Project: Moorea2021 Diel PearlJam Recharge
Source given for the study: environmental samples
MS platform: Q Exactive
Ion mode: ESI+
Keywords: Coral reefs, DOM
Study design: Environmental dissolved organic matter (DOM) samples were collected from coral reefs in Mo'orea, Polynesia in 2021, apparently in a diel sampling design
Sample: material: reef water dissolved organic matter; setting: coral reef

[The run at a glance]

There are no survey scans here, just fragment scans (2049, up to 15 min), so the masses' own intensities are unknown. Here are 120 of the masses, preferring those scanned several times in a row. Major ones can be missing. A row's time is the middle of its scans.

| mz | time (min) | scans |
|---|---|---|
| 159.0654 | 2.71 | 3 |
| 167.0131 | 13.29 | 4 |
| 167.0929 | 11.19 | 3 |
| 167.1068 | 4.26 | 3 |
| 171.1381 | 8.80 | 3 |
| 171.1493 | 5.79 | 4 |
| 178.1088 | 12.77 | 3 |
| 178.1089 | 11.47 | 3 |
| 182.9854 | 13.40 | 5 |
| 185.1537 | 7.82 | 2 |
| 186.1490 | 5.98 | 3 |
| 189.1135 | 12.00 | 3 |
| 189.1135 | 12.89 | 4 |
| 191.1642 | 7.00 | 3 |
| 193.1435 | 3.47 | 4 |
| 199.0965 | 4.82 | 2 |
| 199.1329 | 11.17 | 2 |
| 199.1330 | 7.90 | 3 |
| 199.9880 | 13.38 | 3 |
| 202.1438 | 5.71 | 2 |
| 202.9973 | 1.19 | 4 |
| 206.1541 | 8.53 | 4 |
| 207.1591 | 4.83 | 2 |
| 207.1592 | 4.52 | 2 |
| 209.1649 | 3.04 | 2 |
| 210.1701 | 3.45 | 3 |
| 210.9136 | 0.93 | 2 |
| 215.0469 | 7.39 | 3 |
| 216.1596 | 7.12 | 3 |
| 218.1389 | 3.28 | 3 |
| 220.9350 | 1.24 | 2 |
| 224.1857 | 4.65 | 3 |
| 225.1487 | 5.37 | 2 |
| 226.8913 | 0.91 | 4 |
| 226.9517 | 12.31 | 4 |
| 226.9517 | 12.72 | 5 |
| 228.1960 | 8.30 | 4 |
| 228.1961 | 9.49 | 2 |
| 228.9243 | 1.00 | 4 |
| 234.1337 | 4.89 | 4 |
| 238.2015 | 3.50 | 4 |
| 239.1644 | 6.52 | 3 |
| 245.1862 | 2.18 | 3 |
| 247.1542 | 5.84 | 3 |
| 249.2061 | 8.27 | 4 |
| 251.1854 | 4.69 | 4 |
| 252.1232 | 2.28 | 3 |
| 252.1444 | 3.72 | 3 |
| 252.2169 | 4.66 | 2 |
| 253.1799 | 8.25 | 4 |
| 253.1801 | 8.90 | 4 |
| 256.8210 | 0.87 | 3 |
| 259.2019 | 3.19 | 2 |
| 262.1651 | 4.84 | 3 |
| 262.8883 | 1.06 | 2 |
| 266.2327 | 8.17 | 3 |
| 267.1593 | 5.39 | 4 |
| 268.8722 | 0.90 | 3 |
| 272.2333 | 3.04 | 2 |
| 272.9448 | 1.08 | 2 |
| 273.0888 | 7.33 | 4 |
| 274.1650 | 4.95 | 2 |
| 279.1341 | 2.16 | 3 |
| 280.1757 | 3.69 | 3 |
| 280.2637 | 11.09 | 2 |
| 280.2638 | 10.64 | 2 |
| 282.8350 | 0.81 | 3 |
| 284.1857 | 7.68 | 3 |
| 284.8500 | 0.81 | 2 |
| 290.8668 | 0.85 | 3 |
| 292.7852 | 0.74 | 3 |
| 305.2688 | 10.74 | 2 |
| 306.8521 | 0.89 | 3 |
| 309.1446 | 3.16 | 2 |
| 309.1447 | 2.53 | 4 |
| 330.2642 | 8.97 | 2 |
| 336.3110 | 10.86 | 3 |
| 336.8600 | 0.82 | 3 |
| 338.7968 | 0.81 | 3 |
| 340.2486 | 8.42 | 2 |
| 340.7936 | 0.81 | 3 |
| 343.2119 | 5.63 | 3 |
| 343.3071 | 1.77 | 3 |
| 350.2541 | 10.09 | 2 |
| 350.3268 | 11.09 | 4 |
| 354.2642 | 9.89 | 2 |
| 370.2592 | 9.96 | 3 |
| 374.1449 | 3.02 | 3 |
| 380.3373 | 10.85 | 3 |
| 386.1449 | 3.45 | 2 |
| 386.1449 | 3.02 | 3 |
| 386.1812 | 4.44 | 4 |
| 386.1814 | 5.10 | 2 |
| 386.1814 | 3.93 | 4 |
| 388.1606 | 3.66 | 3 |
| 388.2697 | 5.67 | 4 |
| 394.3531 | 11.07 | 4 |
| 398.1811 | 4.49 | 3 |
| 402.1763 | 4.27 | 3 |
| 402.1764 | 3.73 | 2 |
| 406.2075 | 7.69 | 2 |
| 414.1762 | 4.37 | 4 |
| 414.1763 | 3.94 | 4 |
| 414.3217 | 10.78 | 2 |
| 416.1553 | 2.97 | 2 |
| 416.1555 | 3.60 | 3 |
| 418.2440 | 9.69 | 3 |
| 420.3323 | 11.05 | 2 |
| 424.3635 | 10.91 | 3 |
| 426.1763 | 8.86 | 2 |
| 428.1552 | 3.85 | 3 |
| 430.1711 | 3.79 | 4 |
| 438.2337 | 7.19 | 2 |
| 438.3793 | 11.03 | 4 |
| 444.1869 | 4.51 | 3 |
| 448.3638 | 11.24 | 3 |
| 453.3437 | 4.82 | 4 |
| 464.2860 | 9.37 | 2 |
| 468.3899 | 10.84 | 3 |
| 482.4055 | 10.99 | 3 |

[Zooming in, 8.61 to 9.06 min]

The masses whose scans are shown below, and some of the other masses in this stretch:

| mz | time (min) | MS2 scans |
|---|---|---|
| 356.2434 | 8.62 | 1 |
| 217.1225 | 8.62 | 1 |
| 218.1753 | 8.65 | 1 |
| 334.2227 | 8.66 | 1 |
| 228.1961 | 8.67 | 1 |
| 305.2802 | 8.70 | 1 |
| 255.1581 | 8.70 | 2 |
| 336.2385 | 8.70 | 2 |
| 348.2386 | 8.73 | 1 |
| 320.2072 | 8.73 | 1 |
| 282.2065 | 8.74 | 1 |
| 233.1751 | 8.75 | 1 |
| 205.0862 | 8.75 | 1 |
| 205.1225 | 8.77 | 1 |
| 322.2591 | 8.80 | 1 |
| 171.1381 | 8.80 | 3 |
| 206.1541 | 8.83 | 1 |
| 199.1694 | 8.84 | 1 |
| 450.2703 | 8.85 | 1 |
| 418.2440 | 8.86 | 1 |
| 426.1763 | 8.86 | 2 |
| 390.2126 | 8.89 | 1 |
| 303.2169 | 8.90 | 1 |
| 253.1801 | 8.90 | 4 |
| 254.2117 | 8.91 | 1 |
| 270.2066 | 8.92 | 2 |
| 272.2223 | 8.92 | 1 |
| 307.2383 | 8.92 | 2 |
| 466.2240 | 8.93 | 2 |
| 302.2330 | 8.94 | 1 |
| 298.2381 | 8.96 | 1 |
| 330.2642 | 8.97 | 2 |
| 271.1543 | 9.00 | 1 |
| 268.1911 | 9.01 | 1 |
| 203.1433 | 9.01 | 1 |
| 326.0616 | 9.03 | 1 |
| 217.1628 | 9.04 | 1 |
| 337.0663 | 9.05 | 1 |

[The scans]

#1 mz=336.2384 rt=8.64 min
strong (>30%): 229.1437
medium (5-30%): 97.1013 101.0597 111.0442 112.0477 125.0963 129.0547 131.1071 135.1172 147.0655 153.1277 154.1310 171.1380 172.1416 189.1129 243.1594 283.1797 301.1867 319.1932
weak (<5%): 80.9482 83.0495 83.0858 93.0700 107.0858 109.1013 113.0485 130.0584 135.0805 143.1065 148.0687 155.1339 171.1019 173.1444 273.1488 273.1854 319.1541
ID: C16H34NO6+; most likely C16H30O6 as [M+NH4]+. No structure assigned. Some main peaks are unassigned, so the spectrum may be mixed.

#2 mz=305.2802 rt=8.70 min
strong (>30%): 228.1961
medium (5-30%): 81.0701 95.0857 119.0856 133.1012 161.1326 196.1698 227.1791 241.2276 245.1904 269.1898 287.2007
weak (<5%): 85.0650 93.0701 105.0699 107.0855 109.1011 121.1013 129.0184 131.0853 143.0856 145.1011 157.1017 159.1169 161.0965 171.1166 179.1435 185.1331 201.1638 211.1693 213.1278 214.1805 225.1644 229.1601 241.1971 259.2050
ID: Fragments with one fitting formula: 95.0857 C7H11+, 81.0701 C6H9+. Ranked ion formulas (unconfirmed): C16H37N2O3+, score 0.15. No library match.

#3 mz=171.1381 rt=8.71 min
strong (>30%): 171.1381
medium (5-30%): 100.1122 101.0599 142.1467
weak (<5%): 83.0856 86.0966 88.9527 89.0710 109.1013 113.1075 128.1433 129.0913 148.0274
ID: C10H19O2+; most likely C10H18O2 as [M+H]+. No structure assigned.

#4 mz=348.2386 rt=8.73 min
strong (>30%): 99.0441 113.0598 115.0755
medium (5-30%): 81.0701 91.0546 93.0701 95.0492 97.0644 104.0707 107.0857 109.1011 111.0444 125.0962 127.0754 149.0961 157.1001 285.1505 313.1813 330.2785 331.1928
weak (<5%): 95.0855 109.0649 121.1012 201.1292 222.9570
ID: Ion formula probably C17H34NO6+. This ion alone may not settle the call.
Peak assignments:
81.0701 C6H9+
91.0546 C7H7+
93.0701 C7H9+
95.0492 C6H7O+
95.0855 C7H11+
97.0644 C6H9O+
99.0441 C5H7O2+
104.0707 C4H10NO2+
107.0857 C8H11+
109.0649 C7H9O+
109.1011 C8H13+
111.0444 C6H7O2+
113.0598 C6H9O2+
115.0755 C6H11O2+
121.1012 C9H13+
125.0962 C8H13O+
127.0754 C7H11O2+
149.0961 C10H13O+

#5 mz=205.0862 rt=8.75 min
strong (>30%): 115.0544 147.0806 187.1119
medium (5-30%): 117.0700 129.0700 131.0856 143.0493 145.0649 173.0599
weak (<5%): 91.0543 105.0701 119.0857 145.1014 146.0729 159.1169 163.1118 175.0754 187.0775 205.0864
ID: Composition C12H13O3+; not identified further.
Peak assignments:
91.0543 C7H7+
115.0544 C9H7+
117.0700 C9H9+
129.0700 C10H9+
131.0856 C10H11+
143.0493 C10H7O+
145.0649 C10H9O+
147.0806 C10H11O+
173.0599 C11H9O2+
205.0864 precursor

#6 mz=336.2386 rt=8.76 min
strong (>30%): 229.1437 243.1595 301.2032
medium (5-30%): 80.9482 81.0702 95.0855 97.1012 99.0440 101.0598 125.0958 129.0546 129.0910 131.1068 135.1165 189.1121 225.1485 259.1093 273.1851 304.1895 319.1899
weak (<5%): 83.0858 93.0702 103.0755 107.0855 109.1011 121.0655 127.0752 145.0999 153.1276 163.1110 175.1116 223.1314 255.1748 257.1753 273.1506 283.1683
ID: C16H34NO6+; most likely C16H30O6 as [M+NH4]+. No structure assigned.
Peak assignments:
81.0702 C6H9+
93.0702 C7H9+
95.0855 C7H11+
97.1012 C7H13+
99.0440 C5H7O2+
101.0598 C5H9O2+
103.0755 C5H11O2+
107.0855 C8H11+
109.1011 C8H13+
125.0958 C8H13O+
129.0546 C6H9O3+
129.0910 C7H13O2+
131.1068 C7H15O2+
135.1165 C10H15+
153.1276 C10H17O+
189.1121 C9H17O4+
225.1485 C13H21O3+
243.1595 C13H23O4+
257.1753 C14H25O4+

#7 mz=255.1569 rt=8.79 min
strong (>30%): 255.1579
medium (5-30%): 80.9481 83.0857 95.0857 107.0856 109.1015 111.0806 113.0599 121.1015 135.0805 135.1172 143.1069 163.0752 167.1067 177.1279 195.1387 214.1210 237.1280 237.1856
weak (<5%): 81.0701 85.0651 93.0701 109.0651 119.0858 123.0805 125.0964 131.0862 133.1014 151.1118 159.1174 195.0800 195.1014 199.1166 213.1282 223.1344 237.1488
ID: C12H24NaO4+; most likely C12H24O4 as [M+Na]+. No structure assigned.
Peak assignments:
81.0701 C6H9+
83.0857 C6H11+
85.0651 C5H9O+
93.0701 C7H9+
95.0857 C7H11+
107.0856 C8H11+
109.0651 C7H9O+
109.1015 C8H13+
111.0806 C7H11O+
113.0599 C6H9O2+
119.0858 C9H11+
121.1015 C9H13+
123.0805 C8H11O+
125.0964 C8H13O+
131.0862 C10H11+
133.1014 C10H13+
135.0805 C9H11O+
135.1172 C10H15+
143.1069 C8H15O2+
151.1118 C10H15O+
159.1174 C12H15+
167.1067 C10H15O2+
177.1279 C12H17O+
195.1387 C12H19O2+
255.1579 precursor

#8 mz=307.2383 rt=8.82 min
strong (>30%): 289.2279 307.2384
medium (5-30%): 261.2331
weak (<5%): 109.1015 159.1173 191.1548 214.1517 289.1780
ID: Composition C18H31N2O2+; not identified further.
Peak assignments:
261.2331 C17H29N2+
289.2279 C18H29N2O+
307.2384 precursor

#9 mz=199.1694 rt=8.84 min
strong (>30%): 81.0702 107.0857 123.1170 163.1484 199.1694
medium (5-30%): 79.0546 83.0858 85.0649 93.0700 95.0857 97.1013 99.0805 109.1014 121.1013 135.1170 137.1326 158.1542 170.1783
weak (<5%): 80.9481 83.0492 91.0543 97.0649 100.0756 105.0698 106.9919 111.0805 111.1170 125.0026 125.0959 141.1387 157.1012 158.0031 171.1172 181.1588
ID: Composition C12H23O2+; not identified further.
Peak assignments:
79.0546 C6H7+
81.0702 C6H9+
83.0858 C6H11+
85.0649 C5H9O+
93.0700 C7H9+
95.0857 C7H11+
97.1013 C7H13+
99.0805 C6H11O+
107.0857 C8H11+
109.1014 C8H13+
121.1013 C9H13+
123.1170 C9H15+
125.0959 C8H13O+
135.1170 C10H15+
137.1326 C10H17+
163.1484 C12H19+
199.1694 precursor

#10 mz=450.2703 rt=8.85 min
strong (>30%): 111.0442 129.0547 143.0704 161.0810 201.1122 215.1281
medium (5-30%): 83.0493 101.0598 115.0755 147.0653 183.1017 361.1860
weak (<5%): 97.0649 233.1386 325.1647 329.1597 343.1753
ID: C21H40NO9+; most likely C21H36O9 as [M+NH4]+. No structure assigned.
Peak assignments:
83.0493 C5H7O+
101.0598 C5H9O2+
111.0442 C6H7O2+
115.0755 C6H11O2+
129.0547 C6H9O3+
143.0704 C7H11O3+
147.0653 C6H11O4+
161.0810 C7H13O4+
183.1017 C10H15O3+
201.1122 C10H17O4+
215.1281 C11H19O4+
233.1386 C11H21O5+
361.1860 C17H29O8+

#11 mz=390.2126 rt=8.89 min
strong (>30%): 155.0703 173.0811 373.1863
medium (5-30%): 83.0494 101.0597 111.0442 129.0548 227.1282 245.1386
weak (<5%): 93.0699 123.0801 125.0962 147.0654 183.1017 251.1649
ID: C18H32NO8+; most likely C18H28O8 as [M+NH4]+. No structure assigned. Class: Carboxylic acids and derivatives.
Candidates for C18H28O8 [M+NH4]+, with the chance of each:
O=C1CCCCC(=O)OCCOC(=O)CCCCC(=O)OCCCCO1 (in silico), p=0.11
not listed, p=0.89
Peak assignments:
83.0494 C5H7O+
101.0597 C5H9O2+
111.0442 C6H7O2+
129.0548 C6H9O3+
155.0703 C8H11O3+
173.0811 C8H13O4+
227.1282 C12H19O4+
245.1386 C12H21O5+
373.1863 C18H29O8+

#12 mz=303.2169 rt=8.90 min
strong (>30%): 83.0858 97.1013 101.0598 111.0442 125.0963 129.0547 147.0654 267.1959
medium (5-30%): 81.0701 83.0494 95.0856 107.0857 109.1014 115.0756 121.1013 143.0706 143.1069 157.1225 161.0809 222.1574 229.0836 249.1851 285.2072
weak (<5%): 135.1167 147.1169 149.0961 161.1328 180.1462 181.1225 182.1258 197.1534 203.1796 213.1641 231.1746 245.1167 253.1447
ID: C16H31O5+; most likely C16H30O5 as [M+H]+. No structure assigned.
Candidates for C16H30O5 [M+H]+, with the chance of each:
6-(10-hydroxydecoxy)-6-oxohexanoic acid, O=C(O)CCCCC(=O)OCCCCCCCCCCO (in silico), p=0.12
not listed, p=0.88
Peak assignments:
81.0701 C6H9+
83.0494 C5H7O+
83.0858 C6H11+
95.0856 C7H11+
97.1013 C7H13+
101.0598 C5H9O2+
107.0857 C8H11+
109.1014 C8H13+
111.0442 C6H7O2+
115.0756 C6H11O2+
121.1013 C9H13+
125.0963 C8H13O+
129.0547 C6H9O3+
143.0706 C7H11O3+
143.1069 C8H15O2+
147.0654 C6H11O4+
157.1225 C9H17O2+
161.0809 C7H13O4+
231.1746 C16H23O+
249.1851 C16H25O2+
267.1959 C16H27O3+
285.2072 C16H29O4+

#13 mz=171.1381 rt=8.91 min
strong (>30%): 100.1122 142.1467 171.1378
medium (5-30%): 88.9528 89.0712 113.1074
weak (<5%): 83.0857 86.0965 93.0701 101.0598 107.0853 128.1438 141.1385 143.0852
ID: C10H19O2+; most likely C10H18O2 as [M+H]+. No structure assigned. Some main peaks are unassigned, so the spectrum may be mixed.

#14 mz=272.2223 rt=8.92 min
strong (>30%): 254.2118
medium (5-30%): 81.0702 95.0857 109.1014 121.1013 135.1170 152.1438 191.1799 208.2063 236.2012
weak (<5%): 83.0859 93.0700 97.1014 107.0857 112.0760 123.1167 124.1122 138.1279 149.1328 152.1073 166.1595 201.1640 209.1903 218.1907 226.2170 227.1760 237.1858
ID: C15H30NO3+; most likely C15H29NO3 as [M+H]+. No structure assigned.
Candidates for C15H29NO3 [M+H]+, with the chance of each:
15-amino-15-oxopentadecanoic acid, NC(=O)CCCCCCCCCCCCCC(=O)O (in silico), p=0.16
not listed, p=0.84
Peak assignments:
81.0702 C6H9+
83.0859 C6H11+
95.0857 C7H11+
109.1014 C8H13+
121.1013 C9H13+
135.1170 C10H15+
138.1279 C9H16N+
152.1438 C10H18N+
191.1799 C14H23+
208.2063 C14H26N+
209.1903 C14H25O+
226.2170 C14H28NO+
236.2012 C15H26NO+
237.1858 C15H25O2+
254.2118 C15H28NO2+

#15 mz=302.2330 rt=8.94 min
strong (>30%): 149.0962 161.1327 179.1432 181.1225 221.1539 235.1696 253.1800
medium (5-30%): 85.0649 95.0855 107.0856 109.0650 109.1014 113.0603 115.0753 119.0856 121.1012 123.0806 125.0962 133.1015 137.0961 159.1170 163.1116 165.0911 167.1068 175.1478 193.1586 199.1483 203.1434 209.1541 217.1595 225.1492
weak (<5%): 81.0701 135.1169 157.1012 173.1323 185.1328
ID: C16H32NO4+; most likely C16H28O4 as [M+NH4]+. No structure assigned.
Peak assignments:
81.0701 C6H9+
85.0649 C5H9O+
95.0855 C7H11+
107.0856 C8H11+
109.0650 C7H9O+
109.1014 C8H13+
113.0603 C6H9O2+
115.0753 C6H11O2+
119.0856 C9H11+
121.1012 C9H13+
123.0806 C8H11O+
125.0962 C8H13O+
133.1015 C10H13+
135.1169 C10H15+
137.0961 C9H13O+
149.0962 C10H13O+
157.1012 C12H13+
159.1170 C12H15+
161.1327 C12H17+
163.1116 C11H15O+
165.0911 C10H13O2+
173.1323 C13H17+
175.1478 C13H19+
185.1328 C14H17+
193.1586 C13H21O+
199.1483 C15H19+
203.1434 C14H19O+
209.1541 C13H21O2+
217.1595 C15H21O+
221.1539 C14H21O2+
225.1492 C13H21O3+
235.1696 C15H23O2+
253.1800 C15H25O3+

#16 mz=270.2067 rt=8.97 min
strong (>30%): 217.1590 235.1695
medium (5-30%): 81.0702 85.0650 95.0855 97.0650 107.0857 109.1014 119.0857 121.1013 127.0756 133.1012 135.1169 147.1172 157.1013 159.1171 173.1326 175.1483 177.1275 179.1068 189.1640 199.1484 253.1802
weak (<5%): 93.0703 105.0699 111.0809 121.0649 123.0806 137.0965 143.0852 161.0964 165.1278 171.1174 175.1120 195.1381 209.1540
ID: C15H28NO3+; most likely C15H24O3 as [M+NH4]+. No structure assigned.
Peak assignments:
81.0702 C6H9+
85.0650 C5H9O+
93.0703 C7H9+
95.0855 C7H11+
97.0650 C6H9O+
107.0857 C8H11+
109.1014 C8H13+
119.0857 C9H11+
121.1013 C9H13+
127.0756 C7H11O2+
133.1012 C10H13+
135.1169 C10H15+
147.1172 C11H15+
157.1013 C12H13+
159.1171 C12H15+
165.1278 C11H17O+
173.1326 C13H17+
175.1120 C12H15O+
175.1483 C13H19+
177.1275 C12H17O+
189.1640 C14H21+
199.1484 C15H19+
209.1540 C13H21O2+
217.1590 C15H21O+
235.1695 C15H23O2+
253.1802 C15H25O3+

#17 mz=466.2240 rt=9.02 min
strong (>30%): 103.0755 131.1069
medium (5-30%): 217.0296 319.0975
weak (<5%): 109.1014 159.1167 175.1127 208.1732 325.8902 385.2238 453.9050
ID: Fragments with one fitting formula: 131.1069 C7H15O2+, 103.0755 C5H11O2+. Ranked ion formulas (unconfirmed): C22H37NNaO6S+, score 0.12. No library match.

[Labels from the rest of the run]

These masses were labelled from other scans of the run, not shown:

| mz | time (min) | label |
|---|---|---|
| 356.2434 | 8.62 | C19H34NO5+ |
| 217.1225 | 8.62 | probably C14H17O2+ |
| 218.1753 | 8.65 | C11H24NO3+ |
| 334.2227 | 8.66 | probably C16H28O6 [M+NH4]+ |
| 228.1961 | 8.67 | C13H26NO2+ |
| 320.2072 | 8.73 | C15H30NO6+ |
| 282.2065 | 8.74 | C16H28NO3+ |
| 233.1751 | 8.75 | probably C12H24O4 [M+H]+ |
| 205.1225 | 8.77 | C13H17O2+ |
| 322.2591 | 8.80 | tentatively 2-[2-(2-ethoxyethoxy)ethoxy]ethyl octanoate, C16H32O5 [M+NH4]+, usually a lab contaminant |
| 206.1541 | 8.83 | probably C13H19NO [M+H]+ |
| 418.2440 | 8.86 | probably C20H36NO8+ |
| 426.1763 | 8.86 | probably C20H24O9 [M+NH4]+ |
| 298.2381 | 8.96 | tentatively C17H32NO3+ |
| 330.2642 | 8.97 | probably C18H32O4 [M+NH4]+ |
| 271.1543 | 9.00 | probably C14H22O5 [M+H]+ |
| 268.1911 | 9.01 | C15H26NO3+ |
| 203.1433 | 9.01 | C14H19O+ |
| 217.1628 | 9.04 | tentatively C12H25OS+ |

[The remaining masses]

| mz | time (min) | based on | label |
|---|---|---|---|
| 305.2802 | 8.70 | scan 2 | not assigned |
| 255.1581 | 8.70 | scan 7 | probably C12H24O4 [M+Na]+ |
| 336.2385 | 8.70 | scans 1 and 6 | probably C16H30O6 [M+NH4]+ (the spectrum may be mixed) |
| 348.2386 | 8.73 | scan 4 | tentatively C17H34NO6+ |
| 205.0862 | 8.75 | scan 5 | C12H13O3+ |
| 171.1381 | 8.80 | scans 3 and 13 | probably C10H18O2 [M+H]+ |
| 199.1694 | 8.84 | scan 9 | C12H23O2+ |
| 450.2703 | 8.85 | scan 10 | probably C21H36O9 [M+NH4]+ |
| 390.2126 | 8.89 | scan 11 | probably C18H28O8 [M+NH4]+ |
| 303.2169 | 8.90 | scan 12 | probably C16H30O5 [M+H]+ |
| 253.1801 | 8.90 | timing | probably [M+H]+ of the molecule that gives 270.2066 (C15H24O3) |
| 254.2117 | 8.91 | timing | probably [M+H-H2O]+ of the molecule that gives 272.2223 (C15H29NO3) |
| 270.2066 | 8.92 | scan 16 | probably C15H24O3 [M+NH4]+ |
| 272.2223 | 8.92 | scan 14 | probably C15H29NO3 [M+H]+ |
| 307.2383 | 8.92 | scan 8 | C18H31N2O2+ |
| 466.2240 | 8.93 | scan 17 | not assigned |
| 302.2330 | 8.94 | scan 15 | probably C16H28O4 [M+NH4]+ |
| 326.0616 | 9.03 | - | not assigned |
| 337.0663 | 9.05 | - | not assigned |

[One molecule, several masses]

- At 8.92 min, 2 masses probably come from one molecule, C15H24O3: 270.2066 [M+NH4]+ and 253.1801 [M+H]+.
- At 8.92 min, 2 masses probably come from one molecule, C15H29NO3: 272.2223 [M+H]+ and 254.2117 [M+H-H2O]+.